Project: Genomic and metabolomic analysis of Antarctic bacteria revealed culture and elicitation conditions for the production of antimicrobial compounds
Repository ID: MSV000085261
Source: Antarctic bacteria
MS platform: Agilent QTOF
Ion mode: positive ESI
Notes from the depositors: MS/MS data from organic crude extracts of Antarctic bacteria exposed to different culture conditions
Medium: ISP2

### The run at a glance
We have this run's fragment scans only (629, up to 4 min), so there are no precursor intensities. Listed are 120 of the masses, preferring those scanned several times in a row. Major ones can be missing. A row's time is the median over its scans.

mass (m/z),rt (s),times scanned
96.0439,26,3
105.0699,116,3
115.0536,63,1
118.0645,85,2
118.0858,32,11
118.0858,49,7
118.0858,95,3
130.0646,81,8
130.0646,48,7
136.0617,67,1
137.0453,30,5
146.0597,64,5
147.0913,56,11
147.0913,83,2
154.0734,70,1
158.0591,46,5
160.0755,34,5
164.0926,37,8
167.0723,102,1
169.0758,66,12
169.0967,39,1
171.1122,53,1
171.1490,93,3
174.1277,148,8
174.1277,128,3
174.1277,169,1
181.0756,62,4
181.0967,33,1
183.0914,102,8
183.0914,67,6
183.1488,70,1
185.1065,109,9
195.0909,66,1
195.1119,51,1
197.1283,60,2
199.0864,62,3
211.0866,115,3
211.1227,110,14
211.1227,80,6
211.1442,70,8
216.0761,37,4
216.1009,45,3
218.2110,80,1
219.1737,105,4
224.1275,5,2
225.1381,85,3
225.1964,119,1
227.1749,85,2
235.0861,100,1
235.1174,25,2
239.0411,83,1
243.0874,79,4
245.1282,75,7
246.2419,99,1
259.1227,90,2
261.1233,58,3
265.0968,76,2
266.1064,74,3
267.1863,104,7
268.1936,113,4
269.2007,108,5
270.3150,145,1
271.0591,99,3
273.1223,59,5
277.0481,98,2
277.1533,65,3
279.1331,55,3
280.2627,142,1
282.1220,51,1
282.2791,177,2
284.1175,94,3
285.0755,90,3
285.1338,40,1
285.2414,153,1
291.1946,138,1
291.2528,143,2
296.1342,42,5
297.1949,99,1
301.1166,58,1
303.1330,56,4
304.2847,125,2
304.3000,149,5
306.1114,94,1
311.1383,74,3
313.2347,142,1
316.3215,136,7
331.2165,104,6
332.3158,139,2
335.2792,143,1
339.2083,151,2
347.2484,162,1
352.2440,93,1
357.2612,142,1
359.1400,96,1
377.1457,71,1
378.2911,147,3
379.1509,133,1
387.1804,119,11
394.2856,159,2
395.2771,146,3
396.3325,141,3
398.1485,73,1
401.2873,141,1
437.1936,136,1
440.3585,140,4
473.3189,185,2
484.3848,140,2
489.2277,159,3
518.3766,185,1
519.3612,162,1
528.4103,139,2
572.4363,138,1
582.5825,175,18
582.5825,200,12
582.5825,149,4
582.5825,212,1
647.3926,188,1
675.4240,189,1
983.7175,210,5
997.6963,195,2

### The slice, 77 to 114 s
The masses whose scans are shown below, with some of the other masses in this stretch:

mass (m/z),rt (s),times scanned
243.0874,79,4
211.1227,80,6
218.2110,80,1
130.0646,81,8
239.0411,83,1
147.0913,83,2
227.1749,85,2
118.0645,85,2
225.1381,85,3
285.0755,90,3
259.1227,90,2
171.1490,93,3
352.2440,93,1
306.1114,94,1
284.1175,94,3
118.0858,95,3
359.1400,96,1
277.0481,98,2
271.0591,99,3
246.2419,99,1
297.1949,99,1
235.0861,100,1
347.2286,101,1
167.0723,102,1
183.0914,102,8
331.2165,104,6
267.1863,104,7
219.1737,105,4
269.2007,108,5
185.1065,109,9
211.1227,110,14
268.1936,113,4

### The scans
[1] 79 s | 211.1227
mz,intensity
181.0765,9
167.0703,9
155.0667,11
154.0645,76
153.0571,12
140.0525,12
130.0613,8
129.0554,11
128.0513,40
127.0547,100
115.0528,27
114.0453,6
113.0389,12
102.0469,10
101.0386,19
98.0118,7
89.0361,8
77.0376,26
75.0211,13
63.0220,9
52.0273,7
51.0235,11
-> Ion C14H15N2+, likely [M+H]+ of C14H14N2; structure open.
Annotated peaks: 51.0235 C4H3+; 63.0220 C5H3+; 77.0376 C6H5+; 101.0386 C8H5+; 113.0389 C9H5+ (loss of C5H10N2); 115.0528 C9H7+ (loss of C5H8N2); 127.0547 C10H7+ (loss of C4H8N2); 154.0645 C11H8N+ (loss of C3H7N); 181.0765 C12H9N2+ (loss of C2H6)
Chance of each structure for C14H14N2 [M+H]+: 1-propyl-9H-pyrido[3,4-b]indole, CCCc1nccc2c1[nH]c1ccccc12 0.41; not listed 0.59

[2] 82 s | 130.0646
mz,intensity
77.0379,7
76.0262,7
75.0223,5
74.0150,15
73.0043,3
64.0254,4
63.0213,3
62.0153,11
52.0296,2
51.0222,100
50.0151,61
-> [M+H]+, C9H7N, c1ccc2ncccc2c1, Quinoline [level 2].
Annotated peaks: 51.0222 C4H3+ (loss of C5H5N); 77.0379 C6H5+ phenyl

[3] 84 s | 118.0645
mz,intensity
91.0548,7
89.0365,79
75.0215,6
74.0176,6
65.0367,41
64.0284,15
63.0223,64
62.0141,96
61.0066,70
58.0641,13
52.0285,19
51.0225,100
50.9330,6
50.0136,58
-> Composition C8H8N+; not identified further.
Annotated peaks: 51.0225 C4H3+ (loss of C4H5N); 63.0223 C5H3+ (loss of C3H5N); 91.0548 C7H7+ (loss of HCN)

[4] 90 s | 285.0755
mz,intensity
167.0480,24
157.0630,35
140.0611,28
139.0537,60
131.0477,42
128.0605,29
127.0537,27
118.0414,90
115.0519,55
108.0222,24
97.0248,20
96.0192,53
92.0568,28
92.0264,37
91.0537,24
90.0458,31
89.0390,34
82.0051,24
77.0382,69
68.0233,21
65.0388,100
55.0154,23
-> Ion C16H13O5+, likely [M+H]+ of C16H12O5; structure open.
Annotated peaks: 65.0388 C5H5+; 77.0382 C6H5+; 89.0390 C7H5+; 91.0537 C7H7+; 127.0537 C10H7+; 131.0477 C9H7O+; 139.0537 C11H7+; 157.0630 C11H9O+; 167.0480 C12H7O+
Chance of each structure for C16H12O5 [M+H]+: Glycitein, COc1cc2c(=O)c(-c3ccc(O)cc3)coc2cc1O 0.26; not listed 0.74

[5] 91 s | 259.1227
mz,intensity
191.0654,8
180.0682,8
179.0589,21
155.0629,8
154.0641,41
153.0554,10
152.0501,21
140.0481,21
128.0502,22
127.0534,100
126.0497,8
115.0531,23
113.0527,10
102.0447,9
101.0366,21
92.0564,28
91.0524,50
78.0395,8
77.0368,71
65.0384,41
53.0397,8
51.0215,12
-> Ion C18H15N2+, likely [M+H]+ of C18H14N2; structure open.
Annotated peaks: 51.0215 C4H3+; 53.0397 C4H5+; 65.0384 C5H5+; 77.0368 C6H5+; 91.0524 C7H7+; 101.0366 C8H5+; 115.0531 C9H7+; 127.0534 C10H7+; 128.0502 C9H6N+; 140.0481 C10H6N+; 152.0501 C11H6N+; 154.0641 C11H8N+; 179.0589 C12H7N2+ (loss of C6H8)
Chance of each structure for C18H14N2 [M+H]+: 1-benzyl-9H-pyrido[3,4-b]indole, c1ccc(Cc2nccc3c2[nH]c2ccccc23)cc1 0.09; Marinoquinoline C, c1ccc(Cc2nc3ccccc3c3cc[nH]c23)cc1 0.04; not listed 0.87

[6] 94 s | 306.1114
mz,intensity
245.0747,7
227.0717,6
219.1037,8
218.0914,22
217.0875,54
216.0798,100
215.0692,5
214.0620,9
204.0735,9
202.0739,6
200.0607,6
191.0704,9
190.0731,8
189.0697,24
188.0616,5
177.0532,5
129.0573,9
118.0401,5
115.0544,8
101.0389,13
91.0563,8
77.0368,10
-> Ion C19H16NO3+, likely [M+H]+ of C19H15NO3; structure open. A better scan would help confirm this.
Annotated peaks: 77.0368 C6H5+; 101.0389 C8H5+; 115.0544 C9H7+; 177.0532 C10H9O3+; 189.0697 C15H9+; 191.0704 C11H11O3+; 215.0692 C13H11O3+ (loss of C6H5N); 216.0798 C16H10N+ (loss of C3H6O3)

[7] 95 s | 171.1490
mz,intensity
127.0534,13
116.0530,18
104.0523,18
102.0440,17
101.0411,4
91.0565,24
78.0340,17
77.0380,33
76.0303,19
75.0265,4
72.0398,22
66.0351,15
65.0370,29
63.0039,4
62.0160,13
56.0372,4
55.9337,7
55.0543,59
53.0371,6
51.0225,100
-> Ion C9H19N2O+, likely [M+H]+ of C9H18N2O; structure open. A better scan would help confirm this.
Annotated peaks: 51.0225 C4H3+; 53.0371 C4H5+; 55.0543 C4H7+; 65.0370 C5H5+; 66.0351 C4H4N+; 77.0380 C6H5+; 78.0340 C5H4N+

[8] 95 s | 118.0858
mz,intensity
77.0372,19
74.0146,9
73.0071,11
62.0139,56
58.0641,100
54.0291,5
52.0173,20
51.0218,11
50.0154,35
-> Composition C5H12NO2+; not identified further.
Annotated peaks: 51.0218 C4H3+; 52.0173 C3H2N+; 58.0641 C3H8N+ (loss of C2H4O2)

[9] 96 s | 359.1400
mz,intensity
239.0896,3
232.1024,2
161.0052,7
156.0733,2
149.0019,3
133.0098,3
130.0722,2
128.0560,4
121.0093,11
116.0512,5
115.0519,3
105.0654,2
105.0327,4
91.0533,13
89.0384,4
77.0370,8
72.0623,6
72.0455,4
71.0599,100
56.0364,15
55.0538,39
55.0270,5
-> Ion formula probably C19H23N2O3S+.
Annotated peaks: 55.0538 C4H7+; 71.0599 C3H7N2+; 72.0455 C3H6NO+; 77.0370 C6H5+; 89.0384 C7H5+; 91.0533 C7H7+; 116.0512 C5H10NS+; 121.0093 C7H5S+; 161.0052 C9H5OS+

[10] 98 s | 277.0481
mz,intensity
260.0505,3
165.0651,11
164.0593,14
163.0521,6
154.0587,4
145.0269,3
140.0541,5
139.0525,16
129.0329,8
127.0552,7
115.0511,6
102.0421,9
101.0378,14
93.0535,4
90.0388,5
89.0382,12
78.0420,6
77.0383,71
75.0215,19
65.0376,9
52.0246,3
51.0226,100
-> Tentative formulas, best first: C9H13N2O6S+ 0.32. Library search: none.

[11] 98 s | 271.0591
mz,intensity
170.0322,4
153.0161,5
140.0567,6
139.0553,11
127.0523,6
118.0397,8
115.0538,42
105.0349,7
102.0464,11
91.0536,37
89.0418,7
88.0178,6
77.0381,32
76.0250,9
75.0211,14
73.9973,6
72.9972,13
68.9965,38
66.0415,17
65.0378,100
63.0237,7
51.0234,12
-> Composition C15H11O5+; not identified further.
Annotated peaks: 51.0234 C4H3+; 63.0237 C5H3+; 65.0378 C5H5+; 68.9965 C3HO2+; 77.0381 C6H5+; 91.0536 C7H7+; 115.0538 C9H7+; 127.0523 C10H7+; 139.0553 C11H7+

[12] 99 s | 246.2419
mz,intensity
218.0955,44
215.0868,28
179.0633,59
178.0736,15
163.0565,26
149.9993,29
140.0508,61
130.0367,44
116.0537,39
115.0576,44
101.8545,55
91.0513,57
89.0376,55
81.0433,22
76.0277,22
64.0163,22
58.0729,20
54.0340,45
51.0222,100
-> Ion formula probably C14H32NO2+. A better scan would help confirm this. Much of the strong signal is not assigned to this ion.

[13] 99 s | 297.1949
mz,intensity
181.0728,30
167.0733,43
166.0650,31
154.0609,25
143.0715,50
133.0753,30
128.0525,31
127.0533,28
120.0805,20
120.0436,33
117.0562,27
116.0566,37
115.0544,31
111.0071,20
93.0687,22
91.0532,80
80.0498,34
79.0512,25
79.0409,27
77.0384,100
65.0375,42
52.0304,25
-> Ion C19H25N2O+, likely [M+H]+ of C19H24N2O; structure open. A better scan would help confirm this.
Annotated peaks: 65.0375 C5H5+; 77.0384 C6H5+; 80.0498 C5H6N+; 91.0532 C7H7+; 93.0687 C7H9+; 115.0544 C9H7+; 120.0436 C7H6NO+; 120.0805 C8H10N+; 127.0533 C10H7+; 133.0753 C8H9N2+; 166.0650 C12H8N+

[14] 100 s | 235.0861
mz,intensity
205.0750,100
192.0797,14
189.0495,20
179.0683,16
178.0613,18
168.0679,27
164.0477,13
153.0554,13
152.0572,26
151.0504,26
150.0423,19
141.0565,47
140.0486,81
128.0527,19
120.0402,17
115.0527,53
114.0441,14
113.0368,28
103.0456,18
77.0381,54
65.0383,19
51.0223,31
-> Ion C15H11N2O+, likely [M+H]+ of C15H10N2O; structure open. A better scan would help confirm this.
Annotated peaks: 51.0223 C4H3+; 65.0383 C5H5+; 77.0381 C6H5+; 113.0368 C9H5+; 115.0527 C9H7+; 140.0486 C10H6N+ (loss of C5H5NO); 192.0797 C14H10N+ (loss of HNCO); 205.0750 C14H9N2+ (loss of CH2O)
Chance of each structure for C15H10N2O [M+H]+: Cc1cc(=O)c2nccc3c4ccccc4n1c23 0.14; not listed 0.86

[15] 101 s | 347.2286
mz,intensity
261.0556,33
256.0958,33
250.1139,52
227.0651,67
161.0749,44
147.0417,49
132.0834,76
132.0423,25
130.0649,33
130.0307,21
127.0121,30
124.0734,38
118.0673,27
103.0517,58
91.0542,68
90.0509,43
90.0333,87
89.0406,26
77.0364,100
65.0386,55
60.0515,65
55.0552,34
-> Low-mass fragments fit 130.0649 C9H8N+, 91.0542 C7H7+, 65.0386 C5H5+, 55.0552 C4H7+. Possible markers: 130.0649 (indole methylene), 91.0542 (benzyl or tropylium). Formula: undetermined. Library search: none.

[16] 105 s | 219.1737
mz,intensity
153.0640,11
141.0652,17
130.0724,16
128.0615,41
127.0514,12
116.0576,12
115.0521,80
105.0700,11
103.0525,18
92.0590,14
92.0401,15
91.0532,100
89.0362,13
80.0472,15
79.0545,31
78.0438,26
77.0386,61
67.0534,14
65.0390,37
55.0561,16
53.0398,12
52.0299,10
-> Ion C15H23O+, likely [M+H]+ of C15H22O; structure open. A better scan would help confirm this.
Annotated peaks: 53.0398 C4H5+; 65.0390 C5H5+; 67.0534 C5H7+; 77.0386 C6H5+; 79.0545 C6H7+; 91.0532 C7H7+; 103.0525 C8H7+; 105.0700 C8H9+

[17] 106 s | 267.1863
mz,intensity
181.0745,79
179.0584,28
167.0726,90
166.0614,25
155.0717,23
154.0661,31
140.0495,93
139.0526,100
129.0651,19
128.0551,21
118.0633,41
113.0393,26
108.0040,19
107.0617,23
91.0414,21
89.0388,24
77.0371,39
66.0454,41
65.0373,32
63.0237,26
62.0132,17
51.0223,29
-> Reads as calcium adduct ion (CaC14H29NO+).

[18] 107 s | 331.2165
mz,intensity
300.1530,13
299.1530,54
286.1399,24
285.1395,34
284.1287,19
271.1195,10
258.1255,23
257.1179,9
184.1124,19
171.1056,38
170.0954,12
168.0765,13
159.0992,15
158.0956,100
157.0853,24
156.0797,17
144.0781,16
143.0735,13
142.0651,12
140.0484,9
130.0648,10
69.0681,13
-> [M]+ of C23H27N2; best candidate, uncertain: CN1C(=CC2=[N+](C)c3ccccc3C2(C)C)C(C)(C)c2ccccc21.

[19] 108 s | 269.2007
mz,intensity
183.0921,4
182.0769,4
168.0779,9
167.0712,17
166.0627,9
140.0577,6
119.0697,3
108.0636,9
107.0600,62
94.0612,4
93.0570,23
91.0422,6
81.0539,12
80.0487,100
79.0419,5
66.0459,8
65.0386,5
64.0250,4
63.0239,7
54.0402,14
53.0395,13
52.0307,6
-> Likely 6PPD, CC(C)CC(C)Nc1ccc(Nc2ccccc2)cc1 (C18H24N2, [M+H]+). Likely class: Organonitrogen compounds.
Annotated peaks: 53.0395 C4H5+; 63.0239 C5H3+; 65.0386 C5H5+; 80.0487 C5H6N+; 107.0600 C6H7N2+
Chance of each structure for C18H24N2 [M+H]+: 6PPD, CC(C)CC(C)Nc1ccc(Nc2ccccc2)cc1 0.87; 4-N-hexan-2-yl-1-N-phenylbenzene-1,4-diamine, CCCCC(C)Nc1ccc(Nc2ccccc2)cc1 0.04; not listed 0.09

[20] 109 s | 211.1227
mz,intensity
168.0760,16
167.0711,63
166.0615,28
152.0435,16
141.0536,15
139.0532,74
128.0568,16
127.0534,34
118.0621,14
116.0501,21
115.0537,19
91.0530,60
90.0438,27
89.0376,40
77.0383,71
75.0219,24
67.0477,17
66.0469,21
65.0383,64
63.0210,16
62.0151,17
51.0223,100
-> Ion C14H15N2+, likely [M+H]+ of C14H14N2; structure open.
Annotated peaks: 51.0223 C4H3+; 65.0383 C5H5+; 77.0383 C6H5+; 89.0376 C7H5+; 91.0530 C7H7+; 115.0537 C9H7+ (loss of C5H8N2); 116.0501 C8H6N+ (loss of C6H9N); 127.0534 C10H7+ (loss of C4H8N2); 139.0532 C11H7+ (loss of C3H8N2)
Chance of each structure for C14H14N2 [M+H]+: N,N-diphenylaziridin-1-amine, c1ccc(N(c2ccccc2)N2CC2)cc1 0.07; 2-ethenyl-1,1-diphenylhydrazine, C=CNN(c1ccccc1)c1ccccc1 0.05; not listed 0.88

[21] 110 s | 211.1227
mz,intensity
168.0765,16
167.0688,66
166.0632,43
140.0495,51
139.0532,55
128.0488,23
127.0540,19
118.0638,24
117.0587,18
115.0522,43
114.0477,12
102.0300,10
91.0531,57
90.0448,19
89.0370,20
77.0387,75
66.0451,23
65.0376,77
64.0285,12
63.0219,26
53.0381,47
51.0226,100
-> Ion C14H15N2+, likely [M+H]+ of C14H14N2; structure open.
Annotated peaks: 51.0226 C4H3+; 53.0381 C4H5+; 63.0219 C5H3+; 65.0376 C5H5+; 77.0387 C6H5+; 89.0370 C7H5+; 91.0531 C7H7+; 118.0638 C8H8N+ (loss of C6H7N); 127.0540 C10H7+ (loss of C4H8N2); 128.0488 C9H6N+ (loss of C5H9N); 139.0532 C11H7+ (loss of C3H8N2); 140.0495 C10H6N+ (loss of C4H9N); 166.0632 C12H8N+ (loss of C2H7N)
Chance of each structure for C14H14N2 [M+H]+: N,N-diphenylaziridin-1-amine, c1ccc(N(c2ccccc2)N2CC2)cc1 0.07; 2-ethenyl-1,1-diphenylhydrazine, C=CNN(c1ccccc1)c1ccccc1 0.05; not listed 0.88

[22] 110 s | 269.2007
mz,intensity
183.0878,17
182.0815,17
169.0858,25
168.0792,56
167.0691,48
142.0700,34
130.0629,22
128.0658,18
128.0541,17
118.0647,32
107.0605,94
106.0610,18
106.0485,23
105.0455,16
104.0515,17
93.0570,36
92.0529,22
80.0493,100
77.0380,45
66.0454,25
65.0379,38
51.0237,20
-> Ion C18H25N2+, likely [M+H]+ of C18H24N2; structure open. A better scan would help confirm this.
Annotated peaks: 51.0237 C4H3+; 65.0379 C5H5+; 77.0380 C6H5+; 80.0493 C5H6N+; 105.0455 C6H5N2+; 107.0605 C6H7N2+; 118.0647 C8H8N+; 168.0792 C12H10N+
Chance of each structure for C18H24N2 [M+H]+: 6PPD, CC(C)CC(C)Nc1ccc(Nc2ccccc2)cc1 0.22; 4-N-hexan-2-yl-1-N-phenylbenzene-1,4-diamine, CCCCC(C)Nc1ccc(Nc2ccccc2)cc1 0.11; not listed 0.67

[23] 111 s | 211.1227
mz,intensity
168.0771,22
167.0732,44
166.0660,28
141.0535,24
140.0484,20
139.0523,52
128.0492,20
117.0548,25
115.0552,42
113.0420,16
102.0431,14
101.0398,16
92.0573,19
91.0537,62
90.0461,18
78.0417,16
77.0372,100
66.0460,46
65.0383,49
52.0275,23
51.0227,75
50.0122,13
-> Ion C14H15N2+, likely [M+H]+ of C14H14N2; structure open.
Annotated peaks: 51.0227 C4H3+; 65.0383 C5H5+; 77.0372 C6H5+; 91.0537 C7H7+; 101.0398 C8H5+; 115.0552 C9H7+ (loss of C5H8N2); 128.0492 C9H6N+ (loss of C5H9N); 139.0523 C11H7+ (loss of C3H8N2); 140.0484 C10H6N+ (loss of C4H9N); 166.0660 C12H8N+ (loss of C2H7N)
Chance of each structure for C14H14N2 [M+H]+: N,N-diphenylaziridin-1-amine, c1ccc(N(c2ccccc2)N2CC2)cc1 0.07; 2-ethenyl-1,1-diphenylhydrazine, C=CNN(c1ccccc1)c1ccccc1 0.05; not listed 0.88

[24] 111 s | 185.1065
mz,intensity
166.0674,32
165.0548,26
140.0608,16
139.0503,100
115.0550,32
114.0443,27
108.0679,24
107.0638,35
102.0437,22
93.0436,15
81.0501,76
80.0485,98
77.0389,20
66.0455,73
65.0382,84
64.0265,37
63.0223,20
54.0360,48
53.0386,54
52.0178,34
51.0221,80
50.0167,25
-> Ion C12H13N2+, likely [M+H]+ of C12H12N2; structure open.
Annotated peaks: 51.0221 C4H3+; 52.0178 C3H2N+; 53.0386 C4H5+; 63.0223 C5H3+; 65.0382 C5H5+; 77.0389 C6H5+; 80.0485 C5H6N+; 93.0436 C5H5N2+ (loss of C7H8); 115.0550 C9H7+ (loss of C3H6N2)
Chance of each structure for C12H12N2 [M+H]+: N-Phenyl-1,4-benzenediamine, Nc1ccc(Nc2ccccc2)cc1 0.08; 2-N-phenylbenzene-1,2-diamine, Nc1ccccc1Nc1ccccc1 0.08; not listed 0.84

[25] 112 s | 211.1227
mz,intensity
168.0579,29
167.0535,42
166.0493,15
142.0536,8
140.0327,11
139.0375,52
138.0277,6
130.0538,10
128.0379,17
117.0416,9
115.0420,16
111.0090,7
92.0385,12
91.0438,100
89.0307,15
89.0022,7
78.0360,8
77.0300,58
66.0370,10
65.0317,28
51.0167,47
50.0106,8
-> Composition C14H15N2+; not identified further. A better scan would help confirm this. Much of the strong signal is not assigned to this ion.

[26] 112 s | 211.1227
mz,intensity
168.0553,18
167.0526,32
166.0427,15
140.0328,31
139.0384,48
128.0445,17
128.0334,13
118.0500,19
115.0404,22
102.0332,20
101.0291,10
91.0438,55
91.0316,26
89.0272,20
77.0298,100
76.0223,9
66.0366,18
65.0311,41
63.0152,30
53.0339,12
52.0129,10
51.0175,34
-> Ion formula probably C14H15N2+. A better scan would help confirm this. Much of the strong signal is not assigned to this ion.

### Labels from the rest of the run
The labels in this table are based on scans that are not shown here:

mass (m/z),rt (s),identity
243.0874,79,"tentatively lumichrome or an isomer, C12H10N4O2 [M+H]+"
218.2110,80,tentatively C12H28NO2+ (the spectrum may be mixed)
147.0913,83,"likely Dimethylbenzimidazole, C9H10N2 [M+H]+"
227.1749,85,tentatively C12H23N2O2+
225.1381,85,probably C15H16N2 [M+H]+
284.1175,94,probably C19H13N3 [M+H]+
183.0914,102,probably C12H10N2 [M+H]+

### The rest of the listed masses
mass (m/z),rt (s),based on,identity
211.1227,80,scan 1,probably C14H14N2 [M+H]+
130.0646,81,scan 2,"putatively Quinoline, C9H7N [M+H]+"
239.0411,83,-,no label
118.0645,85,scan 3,C8H8N+
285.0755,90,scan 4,probably C16H12O5 [M+H]+
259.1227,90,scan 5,probably C18H14N2 [M+H]+
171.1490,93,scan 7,probably C9H18N2O [M+H]+
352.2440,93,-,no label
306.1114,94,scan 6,probably C19H15NO3 [M+H]+
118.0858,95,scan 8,C5H12NO2+
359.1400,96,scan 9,tentatively C19H23N2O3S+
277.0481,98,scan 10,no label
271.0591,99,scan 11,C15H11O5+
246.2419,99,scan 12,tentatively C14H32NO2+ (the spectrum may be mixed)
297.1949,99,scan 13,probably C19H24N2O [M+H]+
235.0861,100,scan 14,probably C15H10N2O [M+H]+
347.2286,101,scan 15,no label
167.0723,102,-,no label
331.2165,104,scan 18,"tentatively CN1C(=CC2=[N+](C)c3ccccc3C2(C)C)C(C)(C)c2ccccc21, C23H27N2 [M]+, usually a lab contaminant"
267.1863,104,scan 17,probably a calcium adduct ion
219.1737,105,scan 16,probably C15H22O [M+H]+
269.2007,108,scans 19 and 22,"likely 6PPD, C18H24N2 [M+H]+, usually a lab contaminant"
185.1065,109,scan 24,probably C12H12N2 [M+H]+
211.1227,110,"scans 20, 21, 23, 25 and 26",probably C14H14N2 [M+H]+
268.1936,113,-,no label